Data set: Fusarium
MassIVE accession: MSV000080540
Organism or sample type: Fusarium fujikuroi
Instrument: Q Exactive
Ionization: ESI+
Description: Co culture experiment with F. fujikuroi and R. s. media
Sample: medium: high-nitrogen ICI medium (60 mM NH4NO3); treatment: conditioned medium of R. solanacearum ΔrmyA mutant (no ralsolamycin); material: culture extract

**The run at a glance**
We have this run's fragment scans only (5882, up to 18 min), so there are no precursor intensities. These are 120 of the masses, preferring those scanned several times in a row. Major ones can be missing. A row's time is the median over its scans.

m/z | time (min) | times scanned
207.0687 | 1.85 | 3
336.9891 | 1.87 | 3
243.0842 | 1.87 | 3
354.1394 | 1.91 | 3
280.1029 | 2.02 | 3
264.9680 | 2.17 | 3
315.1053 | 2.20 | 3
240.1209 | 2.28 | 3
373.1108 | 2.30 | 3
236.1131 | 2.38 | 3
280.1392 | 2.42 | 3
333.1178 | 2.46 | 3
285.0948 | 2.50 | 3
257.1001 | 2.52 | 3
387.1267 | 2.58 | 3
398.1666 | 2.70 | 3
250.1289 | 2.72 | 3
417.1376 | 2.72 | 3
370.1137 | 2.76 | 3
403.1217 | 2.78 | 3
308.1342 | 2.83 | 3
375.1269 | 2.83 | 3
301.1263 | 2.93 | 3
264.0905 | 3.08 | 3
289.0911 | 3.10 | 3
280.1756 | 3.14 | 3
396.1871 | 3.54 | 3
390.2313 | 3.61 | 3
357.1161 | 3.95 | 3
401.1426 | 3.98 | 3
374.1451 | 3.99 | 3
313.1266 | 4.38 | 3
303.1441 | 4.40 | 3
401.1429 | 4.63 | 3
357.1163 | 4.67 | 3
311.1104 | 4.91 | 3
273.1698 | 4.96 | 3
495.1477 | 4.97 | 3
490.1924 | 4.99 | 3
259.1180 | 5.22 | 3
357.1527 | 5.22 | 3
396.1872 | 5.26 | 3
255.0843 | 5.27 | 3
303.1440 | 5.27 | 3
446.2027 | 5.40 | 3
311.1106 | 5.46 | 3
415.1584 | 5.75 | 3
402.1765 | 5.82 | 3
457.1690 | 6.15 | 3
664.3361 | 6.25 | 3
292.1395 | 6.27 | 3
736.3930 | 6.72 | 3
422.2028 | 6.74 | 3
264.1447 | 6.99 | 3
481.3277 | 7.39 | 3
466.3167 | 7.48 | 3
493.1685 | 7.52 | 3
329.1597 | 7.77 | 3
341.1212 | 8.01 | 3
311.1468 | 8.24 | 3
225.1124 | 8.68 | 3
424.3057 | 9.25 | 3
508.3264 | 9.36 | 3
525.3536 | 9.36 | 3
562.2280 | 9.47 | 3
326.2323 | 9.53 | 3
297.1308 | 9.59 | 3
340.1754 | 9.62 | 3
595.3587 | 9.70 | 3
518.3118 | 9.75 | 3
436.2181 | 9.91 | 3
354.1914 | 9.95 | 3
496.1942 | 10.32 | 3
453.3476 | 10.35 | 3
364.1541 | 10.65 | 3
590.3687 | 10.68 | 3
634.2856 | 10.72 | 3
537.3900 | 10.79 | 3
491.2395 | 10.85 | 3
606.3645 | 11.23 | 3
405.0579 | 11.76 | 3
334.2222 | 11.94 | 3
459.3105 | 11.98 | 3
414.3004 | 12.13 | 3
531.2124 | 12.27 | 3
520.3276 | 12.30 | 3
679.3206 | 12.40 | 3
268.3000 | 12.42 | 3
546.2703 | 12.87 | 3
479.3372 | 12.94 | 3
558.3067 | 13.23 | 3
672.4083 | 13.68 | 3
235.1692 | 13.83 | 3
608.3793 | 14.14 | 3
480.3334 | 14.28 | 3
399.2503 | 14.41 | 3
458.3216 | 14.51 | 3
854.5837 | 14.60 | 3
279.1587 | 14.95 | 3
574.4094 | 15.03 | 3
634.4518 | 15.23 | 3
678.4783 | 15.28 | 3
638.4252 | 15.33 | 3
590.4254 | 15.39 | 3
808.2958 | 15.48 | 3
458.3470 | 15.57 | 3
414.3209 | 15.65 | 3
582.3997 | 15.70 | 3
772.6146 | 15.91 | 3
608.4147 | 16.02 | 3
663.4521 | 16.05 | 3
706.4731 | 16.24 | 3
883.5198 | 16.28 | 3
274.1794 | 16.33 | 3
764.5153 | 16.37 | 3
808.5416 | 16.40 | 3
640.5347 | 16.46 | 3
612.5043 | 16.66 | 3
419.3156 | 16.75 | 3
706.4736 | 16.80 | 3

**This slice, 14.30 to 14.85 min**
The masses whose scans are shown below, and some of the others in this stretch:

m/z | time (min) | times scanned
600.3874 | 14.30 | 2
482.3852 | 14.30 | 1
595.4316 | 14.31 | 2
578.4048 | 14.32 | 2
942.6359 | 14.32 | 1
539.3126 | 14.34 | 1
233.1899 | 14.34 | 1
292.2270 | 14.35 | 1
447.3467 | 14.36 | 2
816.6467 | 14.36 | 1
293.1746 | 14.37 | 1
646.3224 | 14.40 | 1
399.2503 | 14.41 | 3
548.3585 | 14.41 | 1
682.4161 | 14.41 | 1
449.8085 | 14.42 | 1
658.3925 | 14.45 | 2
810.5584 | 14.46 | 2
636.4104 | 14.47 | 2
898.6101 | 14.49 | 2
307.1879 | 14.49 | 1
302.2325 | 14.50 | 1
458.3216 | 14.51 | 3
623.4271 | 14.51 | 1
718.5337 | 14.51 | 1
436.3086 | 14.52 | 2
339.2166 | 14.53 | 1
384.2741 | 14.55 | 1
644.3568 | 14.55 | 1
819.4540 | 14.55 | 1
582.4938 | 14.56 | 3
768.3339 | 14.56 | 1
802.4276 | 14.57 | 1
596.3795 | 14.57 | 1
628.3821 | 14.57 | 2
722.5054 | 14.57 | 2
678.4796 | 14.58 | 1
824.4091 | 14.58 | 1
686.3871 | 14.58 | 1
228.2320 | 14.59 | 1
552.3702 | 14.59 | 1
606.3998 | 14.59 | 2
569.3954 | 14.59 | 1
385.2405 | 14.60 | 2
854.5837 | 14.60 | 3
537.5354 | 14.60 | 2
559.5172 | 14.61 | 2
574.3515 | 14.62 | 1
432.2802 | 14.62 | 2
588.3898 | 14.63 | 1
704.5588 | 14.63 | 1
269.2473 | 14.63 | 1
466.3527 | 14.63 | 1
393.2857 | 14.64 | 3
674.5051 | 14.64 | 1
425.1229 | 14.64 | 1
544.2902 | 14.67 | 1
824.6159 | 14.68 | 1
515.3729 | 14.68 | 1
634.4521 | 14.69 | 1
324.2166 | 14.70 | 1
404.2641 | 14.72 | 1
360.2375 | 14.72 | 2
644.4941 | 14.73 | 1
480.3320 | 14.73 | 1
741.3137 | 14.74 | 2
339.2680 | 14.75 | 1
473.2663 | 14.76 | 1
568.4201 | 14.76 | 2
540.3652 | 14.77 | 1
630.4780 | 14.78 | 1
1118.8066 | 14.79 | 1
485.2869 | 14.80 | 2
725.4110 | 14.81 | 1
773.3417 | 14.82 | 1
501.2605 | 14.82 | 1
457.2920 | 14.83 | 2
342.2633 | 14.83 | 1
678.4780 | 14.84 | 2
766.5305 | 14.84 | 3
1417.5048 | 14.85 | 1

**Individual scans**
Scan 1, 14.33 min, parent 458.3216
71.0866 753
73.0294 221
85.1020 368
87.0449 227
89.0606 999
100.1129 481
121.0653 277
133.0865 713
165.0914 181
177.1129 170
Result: Small ions: 100.1129 C6H14N+, 89.0606 C4H9O2+, 87.0449 C4H7O2+, 85.1020 C6H13+, 73.0294 C3H5O2+, 71.0866 C5H11+. Possible markers: 89.0606 (polyethylene glycol unit). Tentative formulas, best first: C23H44N3O6+ 0.12.

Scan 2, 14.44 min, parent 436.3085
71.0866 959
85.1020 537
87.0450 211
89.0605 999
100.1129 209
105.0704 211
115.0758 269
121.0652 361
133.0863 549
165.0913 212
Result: Small ions: 105.0704 C8H9+, 100.1129 C6H14N+, 89.0605 C4H9O2+, 87.0450 C4H7O2+, 85.1020 C6H13+, 71.0866 C5H11+. Possible markers: 89.0605 (polyethylene glycol unit). Tentative formulas, best first: C22H46NO5S+ 0.47; C25H42NO5+ 0.22.

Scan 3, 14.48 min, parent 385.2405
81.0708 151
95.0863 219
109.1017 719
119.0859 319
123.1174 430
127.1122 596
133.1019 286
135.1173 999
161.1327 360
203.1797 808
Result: Small ions: 161.1327 C12H17+, 135.1173 C10H15+, 133.1019 C10H13+, 123.1174 C9H15+, 119.0859 C9H11+, 109.1017 C8H13+, 95.0863 C7H11+, 81.0708 C6H9+.

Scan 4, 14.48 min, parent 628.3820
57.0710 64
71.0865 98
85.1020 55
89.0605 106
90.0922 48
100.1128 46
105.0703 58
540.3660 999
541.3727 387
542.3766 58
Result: Best ion formula, uncertain: C34H55NNaO8+. This ion alone may not settle the call. (p = 0.81).
Assigned peaks: 57.0710 C4H9+; 71.0865 C5H11+; 85.1020 C6H13+; 90.0922 C4H12NO+; 100.1128 C6H14N+; 105.0703 C8H9+; 540.3660 C31H51NNaO5+

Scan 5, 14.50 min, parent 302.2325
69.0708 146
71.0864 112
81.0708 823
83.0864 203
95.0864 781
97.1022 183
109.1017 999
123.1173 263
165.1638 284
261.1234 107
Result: Ion C16H32NO4+, likely [M+NH4]+ of C16H28O4; structure open. (p = 0.97).
Assigned peaks: 69.0708 C5H9+; 71.0864 C5H11+; 81.0708 C6H9+; 83.0864 C6H11+; 95.0864 C7H11+; 97.1022 C7H13+; 109.1017 C8H13+; 123.1173 C9H15+; 165.1638 C12H21+

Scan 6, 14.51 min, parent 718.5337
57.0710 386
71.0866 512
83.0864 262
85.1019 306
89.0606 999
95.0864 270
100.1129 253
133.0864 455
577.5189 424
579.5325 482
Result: Precursor ion composition C39H77NO8P+; no structure assigned.
Assigned peaks: 57.0710 C4H9+; 71.0866 C5H11+; 83.0864 C6H11+; 85.1019 C6H13+; 95.0864 C7H11+; 100.1129 C6H14N+; 577.5189 C37H69O4+

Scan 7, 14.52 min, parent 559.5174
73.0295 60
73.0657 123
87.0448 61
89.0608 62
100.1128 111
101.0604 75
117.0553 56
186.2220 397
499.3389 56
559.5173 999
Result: Small ions: 117.0553 C5H9O3+, 101.0604 C5H9O2+, 100.1128 C6H14N+, 89.0608 C4H9O2+, 87.0448 C4H7O2+, 73.0657 C4H9O+, 73.0295 C3H5O2+. Possible markers: 89.0608 (polyethylene glycol unit).

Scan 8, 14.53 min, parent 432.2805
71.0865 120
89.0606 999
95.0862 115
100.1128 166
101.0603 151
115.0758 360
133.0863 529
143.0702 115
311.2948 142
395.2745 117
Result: Likely Nonaethylene glycol, OCCOCCOCCOCCOCCOCCOCCOCCOCCO or a close isomer (C18H38O10, [M+NH4]+). (p = 0.76). Class: Organooxygen compounds.
Structure candidates for C18H38O10 [M+NH4]+, most likely first: Nonaethylene glycol, OCCOCCOCCOCCOCCOCCOCCOCCOCCO (0.41); none of these (0.59)
Assigned peaks: 71.0865 C5H11+; 89.0606 C4H9O2+; 95.0862 C7H11+; 101.0603 C5H9O2+; 115.0758 C6H11O2+; 133.0863 C6H13O3+

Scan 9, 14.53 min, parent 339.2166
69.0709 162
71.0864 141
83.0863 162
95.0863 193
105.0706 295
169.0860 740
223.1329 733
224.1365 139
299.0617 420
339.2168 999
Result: Ion C19H31O5+, likely [M+H]+ of C19H30O5; structure open. (p = 0.88).
Assigned peaks: 69.0709 C5H9+; 71.0864 C5H11+; 83.0863 C6H11+; 95.0863 C7H11+; 105.0706 C8H9+; 169.0860 C9H13O3+; 223.1329 C13H19O3+; 339.2168 C19H31O5+ (precursor)

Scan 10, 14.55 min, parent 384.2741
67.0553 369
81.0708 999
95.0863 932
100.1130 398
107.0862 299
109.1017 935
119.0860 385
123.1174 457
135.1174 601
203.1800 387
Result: Best ion formula, uncertain: C21H38NO5+. (p = 0.79).
Assigned peaks: 67.0553 C5H7+; 81.0708 C6H9+; 95.0863 C7H11+; 107.0862 C8H11+; 109.1017 C8H13+; 119.0860 C9H11+; 123.1174 C9H15+; 135.1174 C10H15+; 203.1800 C15H23+

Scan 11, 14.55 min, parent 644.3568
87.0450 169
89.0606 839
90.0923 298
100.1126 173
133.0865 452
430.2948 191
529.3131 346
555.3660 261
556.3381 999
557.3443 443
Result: Best ion formula, uncertain: C28H50N7O10+. This spectrum alone may not be enough to confirm it. (p = 0.63).
Assigned peaks: 87.0450 C4H7O2+; 89.0606 C4H9O2+; 90.0923 C4H12NO+; 100.1126 C6H14N+; 133.0865 C6H13O3+; 555.3660 C27H49N5O7+•; 556.3381 C26H46N5O8+

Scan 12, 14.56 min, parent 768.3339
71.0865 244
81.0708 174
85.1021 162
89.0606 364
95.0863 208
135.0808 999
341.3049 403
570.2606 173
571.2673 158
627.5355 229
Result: Small ions: 95.0863 C7H11+, 89.0606 C4H9O2+, 85.1021 C6H13+, 81.0708 C6H9+, 71.0865 C5H11+. Possible markers: 89.0606 (polyethylene glycol unit).

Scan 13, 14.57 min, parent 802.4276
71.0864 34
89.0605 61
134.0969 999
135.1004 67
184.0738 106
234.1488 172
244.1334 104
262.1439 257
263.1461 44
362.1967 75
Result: Small ions: 134.0969 C9H12N+, 89.0605 C4H9O2+.

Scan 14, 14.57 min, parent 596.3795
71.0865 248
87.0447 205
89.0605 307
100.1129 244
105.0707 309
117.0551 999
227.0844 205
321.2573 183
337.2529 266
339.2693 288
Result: Small ions: 117.0551 C5H9O3+, 105.0707 C8H9+, 100.1129 C6H14N+, 89.0605 C4H9O2+, 87.0447 C4H7O2+, 71.0865 C5H11+. Possible markers: 89.0605 (polyethylene glycol unit).

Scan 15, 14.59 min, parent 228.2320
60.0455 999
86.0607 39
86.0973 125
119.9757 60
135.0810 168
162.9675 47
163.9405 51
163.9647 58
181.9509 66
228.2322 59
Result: Ion C14H30NO+, likely [M+H]+ of C14H29NO; structure open. (p = 0.96).
Assigned peaks: 60.0455 C2H6NO+; 86.0973 C5H12N+; 228.2322 C14H30NO+ (precursor)

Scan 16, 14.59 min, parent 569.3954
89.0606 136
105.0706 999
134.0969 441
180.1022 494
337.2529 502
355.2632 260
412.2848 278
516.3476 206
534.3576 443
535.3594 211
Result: Ion C34H53N2O5+, likely [M+NH4]+ of C34H49NO5; structure open. (p = 0.99). Class: Steroids and steroid derivatives.
Assigned peaks: 105.0706 C8H9+; 134.0969 C9H12N+; 180.1022 C10H14NO2+; 337.2529 C24H33O+; 355.2632 C24H35O2+; 412.2848 C26H38NO3+; 516.3476 C34H46NO3+; 534.3576 C34H48NO4+

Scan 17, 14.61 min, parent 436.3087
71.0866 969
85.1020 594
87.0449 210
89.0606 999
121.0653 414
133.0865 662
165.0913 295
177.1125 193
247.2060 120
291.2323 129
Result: Tentative formulas, best first: C22H46NO5S+ 0.59. If C22H46NO5S+: fragments: 291.2323 C19H31O2+, 165.0913 C10H13O2+, 121.0653 C8H9O+, 87.0449 C4H7O2+, 85.1020 C6H13+, 71.0866 C5H11+.

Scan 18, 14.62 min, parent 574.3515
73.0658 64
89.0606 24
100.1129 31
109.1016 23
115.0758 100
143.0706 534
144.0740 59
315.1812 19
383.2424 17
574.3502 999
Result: Comes out with scan 16, and the two masses fit one molecule, C34H49NO5, as [M+NH4]+ there and [M+Na]+ here. So this ion is probably C34H49NNaO5+.
Assigned peaks: 73.0658 C4H9O+; 100.1129 C6H14N+; 109.1016 C8H13+; 115.0758 C6H11O2+; 574.3502 C34H49NNaO5+ (precursor)

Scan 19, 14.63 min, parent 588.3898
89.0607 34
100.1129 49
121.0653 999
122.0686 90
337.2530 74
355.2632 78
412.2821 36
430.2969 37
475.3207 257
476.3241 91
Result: Ion C34H54NO7+, likely [M+NH4]+ of C34H50O7; structure open. (p = 0.73).
Structure candidates for C34H50O7 [M+NH4]+, most likely first: COc1ccc(COC(=O)CCC(C)C2CCC3C4C(OC(C)=O)CC5CC(O)CCC5(C)C4CC(O)C23C)cc1 (in silico) (0.08); COc1ccc(COC(=O)CCC(C)C2CCC3C4C(O)CC5CC(OC(C)=O)CCC5(C)C4CC(O)C23C)cc1 (in silico) (0.04); none of these (0.88)
Assigned peaks: 121.0653 C8H9O+; 337.2530 C24H33O+; 355.2632 C24H35O2+; 475.3207 C32H43O3+

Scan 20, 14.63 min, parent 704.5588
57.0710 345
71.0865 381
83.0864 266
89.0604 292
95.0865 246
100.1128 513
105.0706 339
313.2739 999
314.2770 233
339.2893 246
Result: Probably PE O-34:1, C39H78NO7P, as [M+H]+. (p = 0.89).
Assigned peaks: 57.0710 C4H9+; 71.0865 C5H11+; 83.0864 C6H11+; 95.0865 C7H11+; 100.1128 C6H14N+; 105.0706 C8H9+; 313.2739 C19H37O3+; 339.2893 C21H39O3+

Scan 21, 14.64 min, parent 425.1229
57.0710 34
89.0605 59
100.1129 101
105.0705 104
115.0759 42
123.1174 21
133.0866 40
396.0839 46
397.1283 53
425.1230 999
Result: Best ion formula, uncertain: C23H21O8+. This scan alone may not settle the call. (p = 0.78).
Assigned peaks: 57.0710 C4H9+; 89.0605 C4H9O2+; 105.0705 C8H9+; 115.0759 C6H11O2+; 396.0839 C21H16O8+•; 397.1283 C22H21O7+; 425.1230 C23H21O8+ (precursor)

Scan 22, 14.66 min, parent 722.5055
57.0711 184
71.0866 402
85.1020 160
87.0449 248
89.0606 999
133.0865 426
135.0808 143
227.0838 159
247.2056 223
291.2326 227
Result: Tentatively CCCCCCCCCc1ccc(OCCOCCOCCOCCOCCOCCOCCOCCOCCOCCOCCO)cc1 or a related isomer (C37H68O12, [M+NH4]+). (p = 0.52). Class: Phenol ethers.
Structure candidates for C37H68O12 [M+NH4]+, most likely first: CCCCCCCCCc1ccc(OCCOCCOCCOCCOCCOCCOCCOCCOCCOCCOCCO)cc1 (0.37); CCCCCCC(C)(C)c1ccc(OCCOCCOCCOCCOCCOCCOCCOCCOCCOCCOCCO)cc1 (0.11); CCC(C)CCC(CC)c1ccc(OCCOCCOCCOCCOCCOCCOCCOCCOCCOCCOCCO)cc1 (0.06); none of these (0.46)
Assigned peaks: 57.0711 C4H9+; 71.0866 C5H11+; 85.1020 C6H13+; 87.0449 C4H7O2+; 89.0606 C4H9O2+; 133.0865 C6H13O3+; 135.0808 C9H11O+; 247.2056 C17H27O+; 291.2326 C19H31O2+

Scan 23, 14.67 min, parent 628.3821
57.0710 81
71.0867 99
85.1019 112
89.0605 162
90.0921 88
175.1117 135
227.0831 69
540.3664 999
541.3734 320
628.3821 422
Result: Best ion formula, uncertain: C34H55NNaO8+. This ion alone may not settle the call. (p = 0.88).
Assigned peaks: 57.0710 C4H9+; 71.0867 C5H11+; 85.1019 C6H13+; 90.0921 C4H12NO+; 175.1117 C12H15O+; 540.3664 C31H51NNaO5+; 628.3821 C34H55NNaO8+ (precursor)

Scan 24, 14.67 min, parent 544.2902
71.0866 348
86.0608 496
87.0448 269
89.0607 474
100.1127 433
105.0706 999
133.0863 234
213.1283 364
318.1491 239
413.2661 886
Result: Best ion formula, uncertain: C30H42NO8+. (p = 0.51).
Assigned peaks: 71.0866 C5H11+; 86.0608 C4H8NO+; 87.0448 C4H7O2+; 100.1127 C6H14N+; 105.0706 C8H9+; 213.1283 C15H17O+; 318.1491 C18H22O5+•

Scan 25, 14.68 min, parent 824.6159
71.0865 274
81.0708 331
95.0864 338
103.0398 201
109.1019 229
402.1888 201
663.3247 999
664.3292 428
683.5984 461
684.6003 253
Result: Lipid: PE 42:4 (C47H86NO8P, [M+H]+).
Assigned peaks: 71.0865 C5H11+; 81.0708 C6H9+; 95.0864 C7H11+; 103.0398 C4H7O3+; 109.1019 C8H13+; 683.5984 C45H79O4+

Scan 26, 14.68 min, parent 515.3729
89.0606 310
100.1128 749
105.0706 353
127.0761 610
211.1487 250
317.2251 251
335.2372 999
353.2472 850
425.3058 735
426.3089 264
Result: Small ions: 105.0706 C8H9+, 100.1128 C6H14N+, 89.0606 C4H9O2+. Possible markers: 89.0606 (polyethylene glycol unit).

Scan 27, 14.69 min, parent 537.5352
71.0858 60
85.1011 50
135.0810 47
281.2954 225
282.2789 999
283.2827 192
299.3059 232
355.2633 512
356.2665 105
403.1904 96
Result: Tentatively N-[2-(hexadecanoylamino)ethyl]hexadecanamide, CCCCCCCCCCCCCCCC(=O)NCCNC(=O)CCCCCCCCCCCCCCC or a related isomer (C34H68N2O2, [M+H]+). (p = 0.61). Class: Fatty Acyls.
Assigned peaks: 71.0858 C5H11+; 85.1011 C6H13+; 135.0810 C9H11O+; 281.2954 C18H37N2+; 282.2789 C18H36NO+; 299.3059 C18H39N2O+

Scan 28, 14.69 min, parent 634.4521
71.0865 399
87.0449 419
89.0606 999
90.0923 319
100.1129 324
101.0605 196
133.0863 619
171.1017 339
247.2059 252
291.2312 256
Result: Ion formula C33H64NO10+; adduct and structure open. (p = 1.00).
Assigned peaks: 71.0865 C5H11+; 87.0449 C4H7O2+; 89.0606 C4H9O2+; 101.0605 C5H9O2+; 133.0863 C6H13O3+; 171.1017 C9H15O3+; 247.2059 C17H27O+; 291.2312 C19H31O2+

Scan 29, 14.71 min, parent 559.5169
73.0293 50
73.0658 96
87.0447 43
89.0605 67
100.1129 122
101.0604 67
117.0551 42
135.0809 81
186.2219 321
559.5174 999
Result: Best ion formula, uncertain: C34H68N2NaO2+. This ion alone may not settle the call. (p = 0.68).
Assigned peaks: 73.0293 C3H5O2+; 73.0658 C4H9O+; 87.0447 C4H7O2+; 100.1129 C6H14N+; 101.0604 C5H9O2+; 135.0809 C9H11O+; 186.2219 C12H28N+; 559.5174 C34H68N2NaO2+ (precursor)

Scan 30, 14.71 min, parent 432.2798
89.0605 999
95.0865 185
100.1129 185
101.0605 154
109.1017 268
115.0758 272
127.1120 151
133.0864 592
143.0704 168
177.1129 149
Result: Likely Nonaethylene glycol, OCCOCCOCCOCCOCCOCCOCCOCCOCCO or a close isomer (C18H38O10, [M+NH4]+). (p = 0.75). Class: Organooxygen compounds.
Structure candidates for C18H38O10 [M+NH4]+, most likely first: Nonaethylene glycol, OCCOCCOCCOCCOCCOCCOCCOCCOCCO (0.41); none of these (0.59)
Assigned peaks: 89.0605 C4H9O2+; 95.0865 C7H11+; 101.0605 C5H9O2+; 109.1017 C8H13+; 115.0758 C6H11O2+; 127.1120 C8H15O+; 133.0864 C6H13O3+; 177.1129 C8H17O4+

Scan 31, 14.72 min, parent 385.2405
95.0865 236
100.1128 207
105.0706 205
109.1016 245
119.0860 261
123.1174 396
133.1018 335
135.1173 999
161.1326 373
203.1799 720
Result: Small ions: 161.1326 C12H17+, 135.1173 C10H15+, 133.1018 C10H13+, 123.1174 C9H15+, 119.0860 C9H11+, 109.1016 C8H13+, 105.0706 C8H9+, 100.1128 C6H14N+, 95.0865 C7H11+.

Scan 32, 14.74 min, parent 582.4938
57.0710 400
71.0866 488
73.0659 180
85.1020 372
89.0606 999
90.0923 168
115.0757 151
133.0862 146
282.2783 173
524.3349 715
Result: Tentatively CCCCCCCCCCCCCCCCCOCCOCCOCCOCCOCCOCCOCCO or a related isomer (C31H64O8, [M+NH4]+). (p = 0.51). Class: Organooxygen compounds.
Structure candidates for C31H64O8 [M+NH4]+, most likely first: CCCCCCCCCCCCCCCCCOCCOCCOCCOCCOCCOCCOCCO (0.17); CCCCCCCCCCCCCCOCC(C)OCC(C)OCC(C)OCCOCCOCCOCCO (0.08); CCCCCCCCCCCCCCCOCC(C)OCC(C)OCCOCCOCCOCCOCCO (0.07); none of these (0.68)
Assigned peaks: 57.0710 C4H9+; 71.0866 C5H11+; 73.0659 C4H9O+; 85.1020 C6H13+; 115.0757 C6H11O2+

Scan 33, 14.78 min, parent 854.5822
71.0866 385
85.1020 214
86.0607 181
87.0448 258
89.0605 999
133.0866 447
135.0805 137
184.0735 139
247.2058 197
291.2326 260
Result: Tentatively CCCCCCCCCc1ccc(OCCOCCOCCOCCOCCOCCOCCOCCOCCOCCOCCOCCOCCOCCO)cc1 or a related isomer (C43H80O15, [M+NH4]+). (p = 0.52).
Structure candidates for C43H80O15 [M+NH4]+, most likely first: CCCCCCCCCc1ccc(OCCOCCOCCOCCOCCOCCOCCOCCOCCOCCOCCOCCOCCOCCO)cc1 (0.33); CCC(C)CCC(CC)c1ccc(OCCOCCOCCOCCOCCOCCOCCOCCOCCOCCOCCOCCOCCOCCO)cc1 (0.06); CCCCCCC(C)(C)c1ccc(OCCOCCOCCOCCOCCOCCOCCOCCOCCOCCOCCOCCOCCOCCO)cc1 (0.04); none of these (0.57)
Assigned peaks: 71.0866 C5H11+; 85.1020 C6H13+; 87.0448 C4H7O2+; 89.0605 C4H9O2+; 133.0866 C6H13O3+; 135.0805 C9H11O+; 247.2058 C17H27O+; 291.2326 C19H31O2+

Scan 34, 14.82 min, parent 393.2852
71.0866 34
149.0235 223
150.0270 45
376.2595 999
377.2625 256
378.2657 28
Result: Best ion formula, uncertain: C21H37N4O3+. (p = 0.64).
Structure candidates for C21H33N3O3 [M+NH4]+, most likely first: CC(C)(C)C(=O)Nc1cc(NC(=O)C(C)(C)C)cc(NC(=O)C(C)(C)C)c1 (0.25); none of these (0.75)
Assigned peaks: 149.0235 C8H5O3+; 376.2595 C21H34N3O3+

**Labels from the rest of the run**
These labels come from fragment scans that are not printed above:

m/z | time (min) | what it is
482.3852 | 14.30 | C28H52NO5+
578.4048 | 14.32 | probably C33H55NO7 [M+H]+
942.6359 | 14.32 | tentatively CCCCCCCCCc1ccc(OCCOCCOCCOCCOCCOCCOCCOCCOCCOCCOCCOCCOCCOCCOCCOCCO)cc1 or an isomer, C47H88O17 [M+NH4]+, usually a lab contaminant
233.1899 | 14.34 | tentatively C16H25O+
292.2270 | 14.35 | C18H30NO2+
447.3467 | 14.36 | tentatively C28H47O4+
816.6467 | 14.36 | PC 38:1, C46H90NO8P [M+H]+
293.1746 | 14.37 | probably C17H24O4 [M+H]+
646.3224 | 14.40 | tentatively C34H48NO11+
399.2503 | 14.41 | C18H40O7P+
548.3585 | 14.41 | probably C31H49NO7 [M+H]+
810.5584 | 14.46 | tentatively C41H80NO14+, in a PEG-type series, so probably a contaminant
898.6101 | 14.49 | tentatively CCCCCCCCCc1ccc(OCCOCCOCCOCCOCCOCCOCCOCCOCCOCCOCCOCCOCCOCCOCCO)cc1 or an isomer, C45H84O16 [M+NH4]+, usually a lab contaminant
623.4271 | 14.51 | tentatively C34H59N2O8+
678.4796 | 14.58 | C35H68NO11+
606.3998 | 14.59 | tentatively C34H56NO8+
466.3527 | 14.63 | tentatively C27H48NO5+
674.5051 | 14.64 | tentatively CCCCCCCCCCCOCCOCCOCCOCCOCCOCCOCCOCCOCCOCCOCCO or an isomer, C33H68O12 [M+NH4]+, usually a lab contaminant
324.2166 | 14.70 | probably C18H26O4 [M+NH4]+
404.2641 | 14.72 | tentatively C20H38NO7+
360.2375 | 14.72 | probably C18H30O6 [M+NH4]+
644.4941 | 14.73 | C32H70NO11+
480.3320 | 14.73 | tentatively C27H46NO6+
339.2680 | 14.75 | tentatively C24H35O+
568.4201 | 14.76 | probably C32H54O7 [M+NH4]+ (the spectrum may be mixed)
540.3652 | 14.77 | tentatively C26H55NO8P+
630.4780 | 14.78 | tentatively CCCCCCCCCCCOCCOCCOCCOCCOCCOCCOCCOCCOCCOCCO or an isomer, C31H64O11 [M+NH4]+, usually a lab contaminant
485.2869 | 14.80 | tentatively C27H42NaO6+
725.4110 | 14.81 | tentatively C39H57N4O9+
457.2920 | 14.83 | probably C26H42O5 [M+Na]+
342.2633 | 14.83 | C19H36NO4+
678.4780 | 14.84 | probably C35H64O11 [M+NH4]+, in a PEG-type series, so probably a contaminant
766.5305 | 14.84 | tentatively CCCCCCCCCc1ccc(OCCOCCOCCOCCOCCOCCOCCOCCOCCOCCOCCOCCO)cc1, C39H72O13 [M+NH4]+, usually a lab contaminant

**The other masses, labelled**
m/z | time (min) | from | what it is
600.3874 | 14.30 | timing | probably [M+Na]+ of the molecule that gives 578.4048 (C33H55NO7)
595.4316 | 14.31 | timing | probably [M+NH4]+ of the molecule that gives 578.4048 (C33H55NO7)
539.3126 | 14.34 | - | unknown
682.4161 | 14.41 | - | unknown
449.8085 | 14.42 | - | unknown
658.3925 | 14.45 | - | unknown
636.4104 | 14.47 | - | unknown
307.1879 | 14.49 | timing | probably [M+Na]+ of the molecule that gives 302.2325 (C16H28O4)
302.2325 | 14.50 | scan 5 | probably C16H28O4 [M+NH4]+
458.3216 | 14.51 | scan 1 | unknown
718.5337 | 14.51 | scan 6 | C39H77NO8P+
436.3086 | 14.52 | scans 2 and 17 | unknown
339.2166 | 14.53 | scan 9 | probably C19H30O5 [M+H]+
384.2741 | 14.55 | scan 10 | tentatively C21H38NO5+
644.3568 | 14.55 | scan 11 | tentatively C28H50N7O10+
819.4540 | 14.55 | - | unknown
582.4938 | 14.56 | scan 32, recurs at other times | tentatively CCCCCCCCCCCCCCCCCOCCOCCOCCOCCOCCOCCOCCO or an isomer, C31H64O8 [M+NH4]+, usually a lab contaminant (perhaps background, or a peak's tail)
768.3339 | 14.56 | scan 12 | unknown
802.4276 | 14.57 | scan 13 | unknown
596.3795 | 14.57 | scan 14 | unknown
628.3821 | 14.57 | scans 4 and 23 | tentatively C34H55NNaO8+
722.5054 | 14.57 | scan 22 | tentatively CCCCCCCCCc1ccc(OCCOCCOCCOCCOCCOCCOCCOCCOCCOCCOCCO)cc1 or an isomer, C37H68O12 [M+NH4]+, usually a lab contaminant
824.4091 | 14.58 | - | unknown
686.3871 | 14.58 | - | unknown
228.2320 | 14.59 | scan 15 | probably C14H29NO [M+H]+
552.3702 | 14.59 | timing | probably [M+H]+ of the molecule that gives 569.3954 (C34H49NO5)
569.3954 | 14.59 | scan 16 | probably C34H49NO5 [M+NH4]+
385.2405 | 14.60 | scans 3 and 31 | unknown
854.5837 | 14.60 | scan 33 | tentatively CCCCCCCCCc1ccc(OCCOCCOCCOCCOCCOCCOCCOCCOCCOCCOCCOCCOCCOCCO)cc1 or an isomer, C43H80O15 [M+NH4]+, usually a lab contaminant
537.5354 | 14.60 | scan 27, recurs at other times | tentatively N-[2-(hexadecanoylamino)ethyl]hexadecanamide or an isomer, C34H68N2O2 [M+H]+, usually a lab contaminant (perhaps background, or a peak's tail)
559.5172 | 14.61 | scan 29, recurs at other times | tentatively C34H68N2NaO2+ (perhaps background, or a peak's tail)
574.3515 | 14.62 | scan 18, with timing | probably [M+Na]+ of the molecule that gives 569.3954 (C34H49NO5)
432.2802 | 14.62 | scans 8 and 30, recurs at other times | likely Nonaethylene glycol or an isomer, C18H38O10 [M+NH4]+, usually a lab contaminant (perhaps background, or a peak's tail)
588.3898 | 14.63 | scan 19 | probably C34H50O7 [M+NH4]+
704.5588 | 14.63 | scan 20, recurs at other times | likely PE O-34:1, C39H78NO7P [M+H]+ (perhaps background, or a peak's tail)
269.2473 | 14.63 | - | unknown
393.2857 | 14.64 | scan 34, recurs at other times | tentatively C21H37N4O3+ (perhaps background, or a peak's tail)
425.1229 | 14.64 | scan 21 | tentatively C23H21O8+
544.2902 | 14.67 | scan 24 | tentatively C30H42NO8+
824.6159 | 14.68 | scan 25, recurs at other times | PE 42:4, C47H86NO8P [M+H]+ (perhaps background, or a peak's tail)
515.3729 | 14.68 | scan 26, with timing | probably [M+H-2H2O]+ of the molecule that gives 568.4201 (C32H54O7)
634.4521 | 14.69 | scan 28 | C33H64NO10+, in a PEG-type series, so probably a contaminant
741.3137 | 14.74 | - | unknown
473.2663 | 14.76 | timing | probably [M+K]+ of the molecule that gives 457.2920 (C26H42O5)
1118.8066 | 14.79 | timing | probably [2M+NH4]+ of the molecule that gives 568.4201 (C32H54O7)
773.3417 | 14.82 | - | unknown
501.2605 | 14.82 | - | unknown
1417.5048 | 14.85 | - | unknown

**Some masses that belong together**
- At 14.32 min, 3 masses probably come from one molecule, C33H55NO7: 578.4048 [M+H]+, 600.3874 [M+Na]+ and 595.4316 [M+NH4]+.
- At 14.50 min, 2 masses probably come from one molecule, C16H28O4: 302.2325 [M+NH4]+ and 307.1879 [M+Na]+.
- At 14.59 min, 3 masses probably come from one molecule, C34H49NO5: 569.3954 [M+NH4]+, 552.3702 [M+H]+ and 574.3515 [M+Na]+.
- At 14.76 min, 3 masses probably come from one molecule, C32H54O7: 568.4201 [M+NH4]+, 515.3729 [M+H-2H2O]+ and 1118.8066 [2M+NH4]+.
- At 14.83 min, 2 masses probably come from one molecule, C26H42O5: 457.2920 [M+Na]+ and 473.2663 [M+K]+.